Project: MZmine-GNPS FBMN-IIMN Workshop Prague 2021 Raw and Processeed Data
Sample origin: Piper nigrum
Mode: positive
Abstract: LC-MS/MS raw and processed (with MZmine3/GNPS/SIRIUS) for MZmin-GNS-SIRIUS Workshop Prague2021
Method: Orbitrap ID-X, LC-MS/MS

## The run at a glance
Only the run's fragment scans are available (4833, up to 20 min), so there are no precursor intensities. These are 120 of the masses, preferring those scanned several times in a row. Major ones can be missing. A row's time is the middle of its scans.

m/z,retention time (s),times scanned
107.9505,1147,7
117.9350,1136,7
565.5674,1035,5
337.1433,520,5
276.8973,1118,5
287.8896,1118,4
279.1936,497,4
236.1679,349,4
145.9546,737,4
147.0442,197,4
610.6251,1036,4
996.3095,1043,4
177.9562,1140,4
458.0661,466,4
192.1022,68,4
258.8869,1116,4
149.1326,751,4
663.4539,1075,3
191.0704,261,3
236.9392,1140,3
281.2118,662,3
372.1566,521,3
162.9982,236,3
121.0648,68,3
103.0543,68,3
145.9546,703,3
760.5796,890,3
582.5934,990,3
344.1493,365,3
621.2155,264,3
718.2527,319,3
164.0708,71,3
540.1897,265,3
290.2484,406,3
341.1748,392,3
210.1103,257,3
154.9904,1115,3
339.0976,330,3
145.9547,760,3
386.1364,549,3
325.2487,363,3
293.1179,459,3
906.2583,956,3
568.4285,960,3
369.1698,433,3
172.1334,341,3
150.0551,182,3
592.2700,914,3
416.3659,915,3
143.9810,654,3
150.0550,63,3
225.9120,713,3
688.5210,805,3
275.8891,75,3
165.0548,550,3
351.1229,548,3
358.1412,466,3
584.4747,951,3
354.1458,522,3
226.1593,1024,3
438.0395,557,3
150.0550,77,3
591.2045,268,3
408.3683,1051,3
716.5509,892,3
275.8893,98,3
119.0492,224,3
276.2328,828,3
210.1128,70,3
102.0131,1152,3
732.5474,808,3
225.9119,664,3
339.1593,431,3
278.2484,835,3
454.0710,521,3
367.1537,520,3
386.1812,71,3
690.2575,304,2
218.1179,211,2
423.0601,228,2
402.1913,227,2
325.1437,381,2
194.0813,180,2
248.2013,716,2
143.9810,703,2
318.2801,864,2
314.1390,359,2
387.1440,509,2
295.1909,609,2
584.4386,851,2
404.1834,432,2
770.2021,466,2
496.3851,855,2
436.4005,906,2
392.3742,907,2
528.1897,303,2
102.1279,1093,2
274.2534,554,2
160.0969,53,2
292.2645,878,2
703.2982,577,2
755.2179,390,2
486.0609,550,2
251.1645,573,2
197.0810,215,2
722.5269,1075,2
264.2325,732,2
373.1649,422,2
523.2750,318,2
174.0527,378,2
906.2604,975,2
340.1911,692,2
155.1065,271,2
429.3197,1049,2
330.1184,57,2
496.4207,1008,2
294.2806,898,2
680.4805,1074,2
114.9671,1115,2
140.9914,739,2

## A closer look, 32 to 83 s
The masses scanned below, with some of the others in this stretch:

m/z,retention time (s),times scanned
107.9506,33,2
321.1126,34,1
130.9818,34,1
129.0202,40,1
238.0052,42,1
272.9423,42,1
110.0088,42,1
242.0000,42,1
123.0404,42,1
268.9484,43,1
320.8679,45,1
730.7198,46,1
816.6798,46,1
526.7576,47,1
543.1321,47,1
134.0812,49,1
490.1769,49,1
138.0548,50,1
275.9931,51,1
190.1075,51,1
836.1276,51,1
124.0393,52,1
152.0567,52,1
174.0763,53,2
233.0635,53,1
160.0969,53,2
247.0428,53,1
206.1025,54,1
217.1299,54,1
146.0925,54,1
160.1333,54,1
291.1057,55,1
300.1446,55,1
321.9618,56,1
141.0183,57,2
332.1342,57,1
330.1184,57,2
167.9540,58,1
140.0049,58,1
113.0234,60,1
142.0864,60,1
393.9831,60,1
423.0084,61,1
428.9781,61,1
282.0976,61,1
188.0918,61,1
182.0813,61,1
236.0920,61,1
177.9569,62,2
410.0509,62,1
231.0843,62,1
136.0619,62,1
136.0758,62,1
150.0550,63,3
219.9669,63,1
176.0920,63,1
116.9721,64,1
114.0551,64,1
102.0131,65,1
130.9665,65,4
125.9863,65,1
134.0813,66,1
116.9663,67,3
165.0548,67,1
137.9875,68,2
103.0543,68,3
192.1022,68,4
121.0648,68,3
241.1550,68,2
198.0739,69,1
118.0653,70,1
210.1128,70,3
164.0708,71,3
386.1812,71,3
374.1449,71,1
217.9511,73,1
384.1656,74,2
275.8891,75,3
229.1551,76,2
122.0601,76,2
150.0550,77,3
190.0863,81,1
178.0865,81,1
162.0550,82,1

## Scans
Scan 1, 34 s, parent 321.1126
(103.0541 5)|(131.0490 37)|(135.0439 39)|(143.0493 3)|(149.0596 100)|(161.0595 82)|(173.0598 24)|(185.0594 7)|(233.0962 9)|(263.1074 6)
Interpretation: Ion formula C20H17O4+; adduct and structure open.
Peak assignments:
- 103.0541 C8H7+
- 131.0490 C9H7O+ (C11H10O3 lost)
- 135.0439 C8H7O2+ (C12H10O2 lost)
- 149.0596 C9H9O2+ (C11H8O2 lost)
- 161.0595 C10H9O2+ (C10H8O2 lost)
- 173.0598 C11H9O2+ (C9H8O2 lost)
- 185.0594 C12H9O2+ (C8H8O2 lost)
- 233.0962 C17H13O+ (C3H4O3 lost)

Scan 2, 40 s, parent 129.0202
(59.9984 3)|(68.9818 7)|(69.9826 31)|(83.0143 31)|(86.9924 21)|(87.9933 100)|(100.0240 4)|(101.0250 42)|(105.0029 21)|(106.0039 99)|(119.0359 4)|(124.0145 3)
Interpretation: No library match. Formula: undetermined. Mass differences fit CO to 101.0250, CH2O2 to 83.0143.

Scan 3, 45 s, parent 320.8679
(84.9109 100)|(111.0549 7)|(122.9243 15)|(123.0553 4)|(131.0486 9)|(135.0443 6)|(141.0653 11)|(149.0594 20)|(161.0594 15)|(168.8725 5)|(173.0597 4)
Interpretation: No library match. Formula: undetermined. Low-mass fragments fit 111.0549 C5H7N2O+.

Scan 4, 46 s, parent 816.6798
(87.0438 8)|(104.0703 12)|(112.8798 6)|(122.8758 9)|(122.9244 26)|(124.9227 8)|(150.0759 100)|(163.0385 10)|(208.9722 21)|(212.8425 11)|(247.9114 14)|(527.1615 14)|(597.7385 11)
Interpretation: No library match. Formula: undetermined. Low-mass fragments fit 150.0759 C5H12NO4+, 104.0703 C4H10NO2+, 87.0438 C4H7O2+.

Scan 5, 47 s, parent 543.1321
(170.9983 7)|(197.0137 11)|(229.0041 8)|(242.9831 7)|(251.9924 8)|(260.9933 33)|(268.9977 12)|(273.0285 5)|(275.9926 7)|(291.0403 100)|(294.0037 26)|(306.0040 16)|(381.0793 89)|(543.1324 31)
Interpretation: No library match. Formula: undetermined. Mass differences fit C6H10O5 to 381.0793.

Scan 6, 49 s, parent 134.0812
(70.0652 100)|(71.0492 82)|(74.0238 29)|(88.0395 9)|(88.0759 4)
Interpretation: [M+H]+ of C5H11NO3, probably NC(CCCO)C(=O)O. Likely class: Carboxylic acids and derivatives.
Ranked candidates for C5H11NO3 [M+H]+:
- NC(CCCO)C(=O)O, p=71%
- none of these, p=29%
Peak assignments:
- 70.0652 C4H8N+ (CH2O2 + H2O lost)
- 71.0492 C4H7O+ (CH5NO2 lost)
- 74.0238 C2H4NO2+ (C3H8O lost)
- 88.0395 C3H6NO2+ (C2H6O lost)
- 88.0759 C4H10NO+ (CH2O2 lost)

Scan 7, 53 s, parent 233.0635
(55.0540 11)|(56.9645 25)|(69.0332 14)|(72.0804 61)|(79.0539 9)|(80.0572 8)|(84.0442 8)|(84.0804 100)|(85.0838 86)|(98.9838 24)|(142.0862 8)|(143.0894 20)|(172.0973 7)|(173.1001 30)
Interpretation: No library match. Formula: undetermined. Low-mass fragments fit 84.0442 C4H6NO+, 79.0539 C6H7+, 69.0332 C4H5O+, 55.0540 C4H7+.

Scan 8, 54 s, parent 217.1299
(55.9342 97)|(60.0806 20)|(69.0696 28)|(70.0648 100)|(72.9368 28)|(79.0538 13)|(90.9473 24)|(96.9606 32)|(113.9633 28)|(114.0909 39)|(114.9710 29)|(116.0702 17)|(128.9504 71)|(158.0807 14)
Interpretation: Best ion formula, uncertain: C8H17N4O3+. Another ion of the same compound would help confirm this. Much of the strong signal is not assigned to this ion.

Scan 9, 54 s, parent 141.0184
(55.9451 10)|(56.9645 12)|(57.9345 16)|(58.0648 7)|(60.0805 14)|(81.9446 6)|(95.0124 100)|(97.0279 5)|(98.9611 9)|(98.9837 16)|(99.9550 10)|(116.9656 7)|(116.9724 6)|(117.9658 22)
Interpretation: Ion C6H5O4+, likely [M+H]+ of C6H4O4; structure open.
Ranked candidates for C6H4O4 [M+H]+:
- 2-(furan-2-yl)-2-oxoacetic acid, O=C(O)C(=O)c1ccco1, p=33%
- 2,5-dioxohex-3-ynoic acid, CC(=O)C#CC(=O)C(=O)O, p=4%
- 3-methyl-4-oxo-2-(oxomethylidene)but-3-enoic acid, CC(=C=O)C(=C=O)C(=O)O, p=4%
- formyl furan-2-carboxylate, O=COC(=O)c1ccco1, p=3%
- none of these, p=56%
Peak assignments:
- 95.0124 C5H3O2+ (CH2O2 lost)
- 97.0279 C5H5O2+ (CO2 lost)

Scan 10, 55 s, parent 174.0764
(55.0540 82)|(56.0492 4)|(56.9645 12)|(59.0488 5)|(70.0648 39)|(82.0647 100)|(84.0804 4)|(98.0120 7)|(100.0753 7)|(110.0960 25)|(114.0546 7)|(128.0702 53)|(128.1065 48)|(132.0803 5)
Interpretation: Ion C7H12NO4+, likely [M+H]+ of C7H11NO4; structure open. Likely class: Carboxylic acids and derivatives.
Peak assignments:
- 55.0540 C4H7+ (C3H5NO4 lost)
- 56.0492 C3H6N+ (C4H6O4 lost)
- 59.0488 C3H7O+ (C4H5NO3 lost)
- 70.0648 C4H8N+ (C3H4O4 lost)
- 82.0647 C5H8N+ (C2H4O4 lost)
- 84.0804 C5H10N+ (C2H2O4 lost)
- 100.0753 C5H10NO+ (C2H2O3 lost)
- 114.0546 C5H8NO2+ (C2H4O2 lost)
- 128.0702 C6H10NO2+ (CH2O2 lost)

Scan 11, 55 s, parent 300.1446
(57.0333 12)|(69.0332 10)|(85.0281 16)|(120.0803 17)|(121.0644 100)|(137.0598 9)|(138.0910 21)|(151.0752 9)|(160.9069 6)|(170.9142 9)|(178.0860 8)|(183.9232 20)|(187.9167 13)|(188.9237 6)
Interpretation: Ion C14H22NO6+, likely [M+H]+ of C14H21NO6; structure open.
Peak assignments:
- 57.0333 C3H5O+
- 69.0332 C4H5O+
- 85.0281 C4H5O2+
- 120.0803 C8H10N+ (C6H12O6 lost)
- 121.0644 C8H9O+ (C6H13NO5 lost)
- 137.0598 C8H9O2+ (C6H13NO4 lost)
- 138.0910 C8H12NO+ (C6H10O5 lost)
- 151.0752 C9H11O2+ (C5H11NO4 lost)
- 178.0860 C10H12NO2+ (C4H10O4 lost)

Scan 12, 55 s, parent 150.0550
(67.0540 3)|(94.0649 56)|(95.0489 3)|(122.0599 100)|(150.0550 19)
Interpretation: Ion formula C8H8NO2+; adduct and structure open. Likely class: Pyridines and derivatives.
Peak assignments:
- 94.0649 C6H8N+ (C2O2 lost)
- 122.0599 C7H8NO+ (CO lost)
- 150.0550 precursor

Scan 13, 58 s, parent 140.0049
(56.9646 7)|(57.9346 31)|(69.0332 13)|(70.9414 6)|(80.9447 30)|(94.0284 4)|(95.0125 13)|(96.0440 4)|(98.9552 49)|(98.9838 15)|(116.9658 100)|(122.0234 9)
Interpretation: Likely inorganic or metal-containing ion.

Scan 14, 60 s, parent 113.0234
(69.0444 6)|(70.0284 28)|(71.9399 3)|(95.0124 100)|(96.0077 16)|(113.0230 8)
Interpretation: Tentatively 2-Furoic acid, O=C(O)c1ccco1 or a related isomer (C5H4O3, [M+H]+). Likely class: Furans.
Ranked candidates for C5H4O3 [M+H]+:
- 2-Furoic acid, O=C(O)c1ccco1, p=40%
- 3-Furoic acid, O=C(O)c1ccoc1, p=3%
- none of these, p=57%
Peak assignments:
- 95.0124 C5H3O2+ (H2O lost)
- 113.0230 precursor

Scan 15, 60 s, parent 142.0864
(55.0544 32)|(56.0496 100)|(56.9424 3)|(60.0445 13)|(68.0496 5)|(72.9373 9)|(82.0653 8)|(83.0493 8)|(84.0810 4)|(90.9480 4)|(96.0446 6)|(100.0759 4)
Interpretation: Ion formula C7H12NO2+; adduct and structure open.
Peak assignments:
- 55.0544 C4H7+ (C3H5NO2 lost)
- 56.0496 C3H6N+ (C4H6O2 lost)
- 60.0445 C2H6NO+ (C5H6O lost)
- 68.0496 C4H6N+ (C3H6O2 lost)
- 82.0653 C5H8N+ (C2H4O2 lost)
- 83.0493 C5H7O+ (C2H5NO lost)
- 84.0810 C5H10N+ (C2H2O2 lost)
- 96.0446 C5H6NO+ (C2H6O lost)
- 100.0759 C5H10NO+ (C2H2O lost)

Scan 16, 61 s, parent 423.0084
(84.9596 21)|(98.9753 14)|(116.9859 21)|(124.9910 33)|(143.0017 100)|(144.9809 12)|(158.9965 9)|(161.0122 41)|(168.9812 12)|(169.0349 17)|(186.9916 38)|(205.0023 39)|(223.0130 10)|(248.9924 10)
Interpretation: Reads as calcium adduct ion (CaC13H14NO11Na+).

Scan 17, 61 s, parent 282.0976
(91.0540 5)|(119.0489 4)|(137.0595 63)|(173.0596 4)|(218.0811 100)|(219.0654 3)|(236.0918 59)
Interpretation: Ion C13H16NO6+, likely [M+H]+ of C13H15NO6; structure open.
Ranked candidates for C13H15NO6 [M+H]+:
- O=C(O)CCC(=NCCc1ccc(O)c(O)c1)C(=O)O (in silico), p=9%
- O=C(O)C(Cc1ccc(O)c(O)c1)N1CC(O)CC1=O, p=8%
- O=C(CCC(=O)C(=O)O)NCCc1ccc(O)c(O)c1 (in silico), p=4%
- C=CC1=C(C=CO)C(=O)N(C(CCC(=O)O)C(=O)O)C1, p=3%
- none of these, p=76%
Peak assignments:
- 91.0540 C7H7+ (C6H9NO6 lost)
- 137.0595 C8H9O2+ (C5H7NO4 lost)
- 218.0811 C12H12NO3+ (CH2O2 + H2O lost)
- 236.0918 C12H14NO4+ (CH2O2 lost)

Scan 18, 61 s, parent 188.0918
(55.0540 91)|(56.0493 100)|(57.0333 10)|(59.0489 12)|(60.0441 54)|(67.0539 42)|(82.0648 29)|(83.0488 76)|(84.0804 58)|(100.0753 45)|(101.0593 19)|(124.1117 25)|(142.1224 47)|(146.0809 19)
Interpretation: Ion formula C8H14NO4+; adduct and structure open.
Peak assignments:
- 55.0540 C4H7+ (C4H7NO4 lost)
- 56.0493 C3H6N+ (C5H8O4 lost)
- 57.0333 C3H5O+ (C5H9NO3 lost)
- 59.0489 C3H7O+ (C5H7NO3 lost)
- 60.0441 C2H6NO+ (C6H8O3 lost)
- 67.0539 C5H7+ (C3H7NO4 lost)
- 82.0648 C5H8N+ (C3H6O4 lost)
- 83.0488 C5H7O+ (C3H7NO3 lost)
- 84.0804 C5H10N+ (C3H4O4 lost)
- 100.0753 C5H10NO+ (C3H4O3 lost)
- 101.0593 C5H9O2+ (C3H5NO2 lost)
- 146.0809 C6H12NO3+ (C2H2O lost)

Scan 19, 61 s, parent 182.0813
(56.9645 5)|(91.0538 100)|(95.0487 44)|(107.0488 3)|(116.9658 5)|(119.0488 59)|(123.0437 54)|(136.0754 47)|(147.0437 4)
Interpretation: [M+H]+, C9H11NO3, NC(Cc1ccc(O)cc1)C(=O)O, Tyrosine [level 2] No standard was run, so an isomer is possible. Belongs to Carboxylic acids and derivatives.
Peak assignments:
- 91.0538 C7H7+ benzyl/tropylium
- 95.0487 C6H7O+ (C3H5NO2 lost)
- 119.0488 C8H7O+ (CH5NO2 lost)
- 123.0437 C7H7O2+ (C2H5NO lost)
- 136.0754 C8H10NO+ tyrosine immonium

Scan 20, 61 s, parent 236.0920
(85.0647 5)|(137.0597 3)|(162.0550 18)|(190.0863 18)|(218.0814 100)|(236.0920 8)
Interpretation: Ion formula C12H14NO4+; adduct and structure open.
Peak assignments:
- 85.0647 C5H9O+ (C7H5NO3 lost)
- 162.0550 C9H8NO2+ (C3H6O2 lost)
- 190.0863 C11H12NO2+ (CH2O2 lost)
- 218.0814 C12H12NO3+ (H2O lost)
- 236.0920 precursor

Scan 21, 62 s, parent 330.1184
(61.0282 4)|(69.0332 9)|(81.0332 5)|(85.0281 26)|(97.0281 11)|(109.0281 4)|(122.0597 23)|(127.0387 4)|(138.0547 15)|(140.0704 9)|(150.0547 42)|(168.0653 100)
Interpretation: Ion formula C14H20NO8+; adduct and structure open.
Peak assignments:
- 69.0332 C4H5O+
- 81.0332 C5H5O+
- 85.0281 C4H5O2+
- 97.0281 C5H5O2+
- 122.0597 C7H8NO+
- 138.0547 C7H8NO2+ (C7H12O6 lost)
- 140.0704 C7H10NO2+ (C7H10O6 lost)
- 150.0547 C8H8NO2+ (C6H12O6 lost)
- 168.0653 C8H10NO3+ (C6H10O5 lost)

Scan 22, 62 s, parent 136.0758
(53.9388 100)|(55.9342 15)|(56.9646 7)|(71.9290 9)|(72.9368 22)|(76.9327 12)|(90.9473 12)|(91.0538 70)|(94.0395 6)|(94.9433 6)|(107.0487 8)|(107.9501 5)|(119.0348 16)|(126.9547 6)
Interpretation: Ion formula C8H10NO+; adduct and structure open. Possibly formed in the source. Much of the strong signal is not assigned to this ion.

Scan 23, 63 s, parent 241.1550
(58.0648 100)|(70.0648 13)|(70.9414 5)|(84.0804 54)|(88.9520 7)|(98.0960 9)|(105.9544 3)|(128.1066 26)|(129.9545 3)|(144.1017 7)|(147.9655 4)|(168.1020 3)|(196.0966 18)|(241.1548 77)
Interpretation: Ion formula C12H21N2O3+; adduct and structure open. Likely class: Carboxylic acids and derivatives.
Peak assignments:
- 58.0648 C3H8N+ (C9H13NO3 lost)
- 70.0648 C4H8N+ (C8H13NO3 lost)
- 84.0804 C5H10N+ (C7H11NO3 lost)
- 98.0960 C6H12N+ (C6H9NO3 lost)
- 128.1066 C7H14NO+ (C5H7NO2 lost)
- 144.1017 C7H14NO2+ (C5H7NO lost)
- 196.0966 C10H14NO3+ (C2H7N lost)
- 241.1548 precursor

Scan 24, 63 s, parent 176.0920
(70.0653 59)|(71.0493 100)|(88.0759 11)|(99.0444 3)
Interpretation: Ion formula C7H14NO4+; adduct and structure open.
Peak assignments:
- 70.0653 C4H8N+ (C3H6O4 lost)
- 71.0493 C4H7O+ (C3H7NO3 lost)
- 88.0759 C4H10NO+ (C3H4O3 lost)

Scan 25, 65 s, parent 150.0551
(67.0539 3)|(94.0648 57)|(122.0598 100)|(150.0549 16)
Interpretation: Ion formula C8H8NO2+; adduct and structure open.
Peak assignments:
- 94.0648 C6H8N+ (C2O2 lost)
- 122.0598 C7H8NO+ (CO lost)
- 150.0549 precursor

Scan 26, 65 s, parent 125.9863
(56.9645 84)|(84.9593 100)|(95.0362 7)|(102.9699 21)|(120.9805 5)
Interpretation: Reads as calcium adduct ion (CaC3H4NO2+).

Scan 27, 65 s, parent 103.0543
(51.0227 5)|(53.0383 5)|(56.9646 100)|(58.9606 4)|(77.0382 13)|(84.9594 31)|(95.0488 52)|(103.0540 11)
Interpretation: Ion formula C8H7+; adduct and structure open. This scan alone may not settle the call. Much of the strong signal is not assigned to this ion.

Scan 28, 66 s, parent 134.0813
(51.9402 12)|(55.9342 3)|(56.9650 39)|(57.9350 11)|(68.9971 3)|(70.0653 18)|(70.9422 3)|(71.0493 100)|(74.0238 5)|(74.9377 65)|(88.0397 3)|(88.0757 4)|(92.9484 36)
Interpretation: Ion C5H12NO3+, likely [M+H]+ of C5H11NO3; structure open. Much of the strong signal is not assigned to this ion.

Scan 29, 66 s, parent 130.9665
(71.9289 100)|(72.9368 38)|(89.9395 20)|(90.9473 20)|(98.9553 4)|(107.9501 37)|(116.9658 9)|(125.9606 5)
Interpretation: Likely inorganic or metal-containing ion.

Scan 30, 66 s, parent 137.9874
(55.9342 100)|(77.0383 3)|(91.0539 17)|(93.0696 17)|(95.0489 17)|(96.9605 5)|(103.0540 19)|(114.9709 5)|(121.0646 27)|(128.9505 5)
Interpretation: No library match. Formula: undetermined.

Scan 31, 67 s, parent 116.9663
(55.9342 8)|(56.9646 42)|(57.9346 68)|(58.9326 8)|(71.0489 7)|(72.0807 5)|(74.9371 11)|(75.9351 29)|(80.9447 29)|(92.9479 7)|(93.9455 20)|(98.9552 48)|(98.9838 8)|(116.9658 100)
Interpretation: Likely inorganic or metal-containing ion.

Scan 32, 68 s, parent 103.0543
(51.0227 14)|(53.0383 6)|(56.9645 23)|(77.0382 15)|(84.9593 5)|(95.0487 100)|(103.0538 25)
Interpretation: Ion formula C8H7+; adduct and structure open. Much of the strong signal is not assigned to this ion.

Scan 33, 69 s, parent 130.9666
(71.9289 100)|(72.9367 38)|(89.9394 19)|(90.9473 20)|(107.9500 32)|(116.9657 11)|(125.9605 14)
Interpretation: Likely inorganic or metal-containing ion.

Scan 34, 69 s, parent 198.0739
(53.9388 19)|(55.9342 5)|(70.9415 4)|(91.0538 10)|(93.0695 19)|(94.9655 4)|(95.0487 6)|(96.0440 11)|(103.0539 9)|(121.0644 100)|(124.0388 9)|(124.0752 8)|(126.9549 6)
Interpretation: Best ion formula, uncertain: C7H13NNaO4+. Another ion of the same compound would help confirm this. Much of the strong signal is not assigned to this ion.

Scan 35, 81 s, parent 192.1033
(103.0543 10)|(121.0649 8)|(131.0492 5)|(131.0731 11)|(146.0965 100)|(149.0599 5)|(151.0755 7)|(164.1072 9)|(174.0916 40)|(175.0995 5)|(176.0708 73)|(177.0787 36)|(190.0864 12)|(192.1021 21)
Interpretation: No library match. Formula: undetermined. Mass differences fit H2O to 174.0916, CH2O2 to 146.0965. Low-mass fragments fit 164.1072 C10H14NO+, 151.0755 C9H11O2+, 146.0965 C10H12N+, 121.0649 C8H9O+, 103.0543 C8H7+.

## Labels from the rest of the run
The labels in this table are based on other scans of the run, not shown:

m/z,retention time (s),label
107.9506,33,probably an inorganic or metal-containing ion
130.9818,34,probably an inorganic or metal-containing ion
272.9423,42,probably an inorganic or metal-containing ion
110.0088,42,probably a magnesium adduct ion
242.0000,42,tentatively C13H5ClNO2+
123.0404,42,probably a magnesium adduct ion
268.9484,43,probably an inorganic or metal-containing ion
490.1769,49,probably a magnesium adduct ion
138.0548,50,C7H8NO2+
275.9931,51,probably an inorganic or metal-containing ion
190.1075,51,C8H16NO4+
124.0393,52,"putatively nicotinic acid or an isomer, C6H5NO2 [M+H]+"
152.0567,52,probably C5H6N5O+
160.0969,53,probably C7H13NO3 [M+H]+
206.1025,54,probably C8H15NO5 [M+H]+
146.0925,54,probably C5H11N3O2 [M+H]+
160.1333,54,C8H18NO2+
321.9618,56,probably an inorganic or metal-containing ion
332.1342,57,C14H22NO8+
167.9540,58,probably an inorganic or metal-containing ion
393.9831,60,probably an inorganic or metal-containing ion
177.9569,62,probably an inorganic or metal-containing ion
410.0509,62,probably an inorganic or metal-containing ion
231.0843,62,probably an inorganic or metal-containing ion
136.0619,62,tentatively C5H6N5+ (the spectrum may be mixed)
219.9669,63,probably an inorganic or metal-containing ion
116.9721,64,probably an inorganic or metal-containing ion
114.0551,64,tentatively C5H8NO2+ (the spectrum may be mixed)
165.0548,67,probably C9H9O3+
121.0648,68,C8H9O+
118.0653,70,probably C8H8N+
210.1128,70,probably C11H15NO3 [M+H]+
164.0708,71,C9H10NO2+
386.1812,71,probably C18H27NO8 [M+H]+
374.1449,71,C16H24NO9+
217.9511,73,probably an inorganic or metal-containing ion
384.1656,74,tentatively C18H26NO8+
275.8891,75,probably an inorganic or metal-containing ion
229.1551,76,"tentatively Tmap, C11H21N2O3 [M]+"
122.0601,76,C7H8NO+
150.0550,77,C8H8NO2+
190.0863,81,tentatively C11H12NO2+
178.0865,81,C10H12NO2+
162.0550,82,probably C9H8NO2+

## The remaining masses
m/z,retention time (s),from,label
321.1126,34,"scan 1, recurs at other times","C20H17O4+ (perhaps background, or a peak's tail)"
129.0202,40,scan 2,not assigned
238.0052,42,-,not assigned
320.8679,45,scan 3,not assigned
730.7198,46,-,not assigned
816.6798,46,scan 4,not assigned
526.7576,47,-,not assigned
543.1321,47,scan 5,not assigned
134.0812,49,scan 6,"likely NC(CCCO)C(=O)O, C5H11NO3 [M+H]+"
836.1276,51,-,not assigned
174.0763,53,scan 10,probably C7H11NO4 [M+H]+
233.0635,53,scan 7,not assigned
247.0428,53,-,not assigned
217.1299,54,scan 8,tentatively C8H17N4O3+ (the spectrum may be mixed)
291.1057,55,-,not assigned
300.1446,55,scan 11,probably C14H21NO6 [M+H]+
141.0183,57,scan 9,probably C6H4O4 [M+H]+
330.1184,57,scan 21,C14H20NO8+
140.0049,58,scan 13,probably an inorganic or metal-containing ion
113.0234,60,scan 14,"tentatively 2-Furoic acid or an isomer, C5H4O3 [M+H]+"
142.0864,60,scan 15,C7H12NO2+
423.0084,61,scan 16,probably a calcium adduct ion
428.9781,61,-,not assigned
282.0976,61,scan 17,probably C13H15NO6 [M+H]+
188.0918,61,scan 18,C8H14NO4+
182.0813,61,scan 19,"putatively Tyrosine, C9H11NO3 [M+H]+"
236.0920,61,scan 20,C12H14NO4+
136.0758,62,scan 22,probably C8H10NO+ (the spectrum may be mixed)
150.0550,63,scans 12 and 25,C8H8NO2+
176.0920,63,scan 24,C7H14NO4+
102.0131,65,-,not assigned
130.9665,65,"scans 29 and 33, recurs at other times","probably an inorganic or metal-containing ion (perhaps background, or a peak's tail)"
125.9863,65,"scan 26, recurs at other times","probably a calcium adduct ion (perhaps background, or a peak's tail)"
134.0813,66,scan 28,probably C5H11NO3 [M+H]+ (the spectrum may be mixed)
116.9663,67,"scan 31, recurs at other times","probably an inorganic or metal-containing ion (perhaps background, or a peak's tail)"
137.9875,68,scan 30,not assigned
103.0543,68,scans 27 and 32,probably C8H7+ (the spectrum may be mixed)
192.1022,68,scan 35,not assigned
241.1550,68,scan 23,C12H21N2O3+
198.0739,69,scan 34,tentatively C7H13NNaO4+ (the spectrum may be mixed)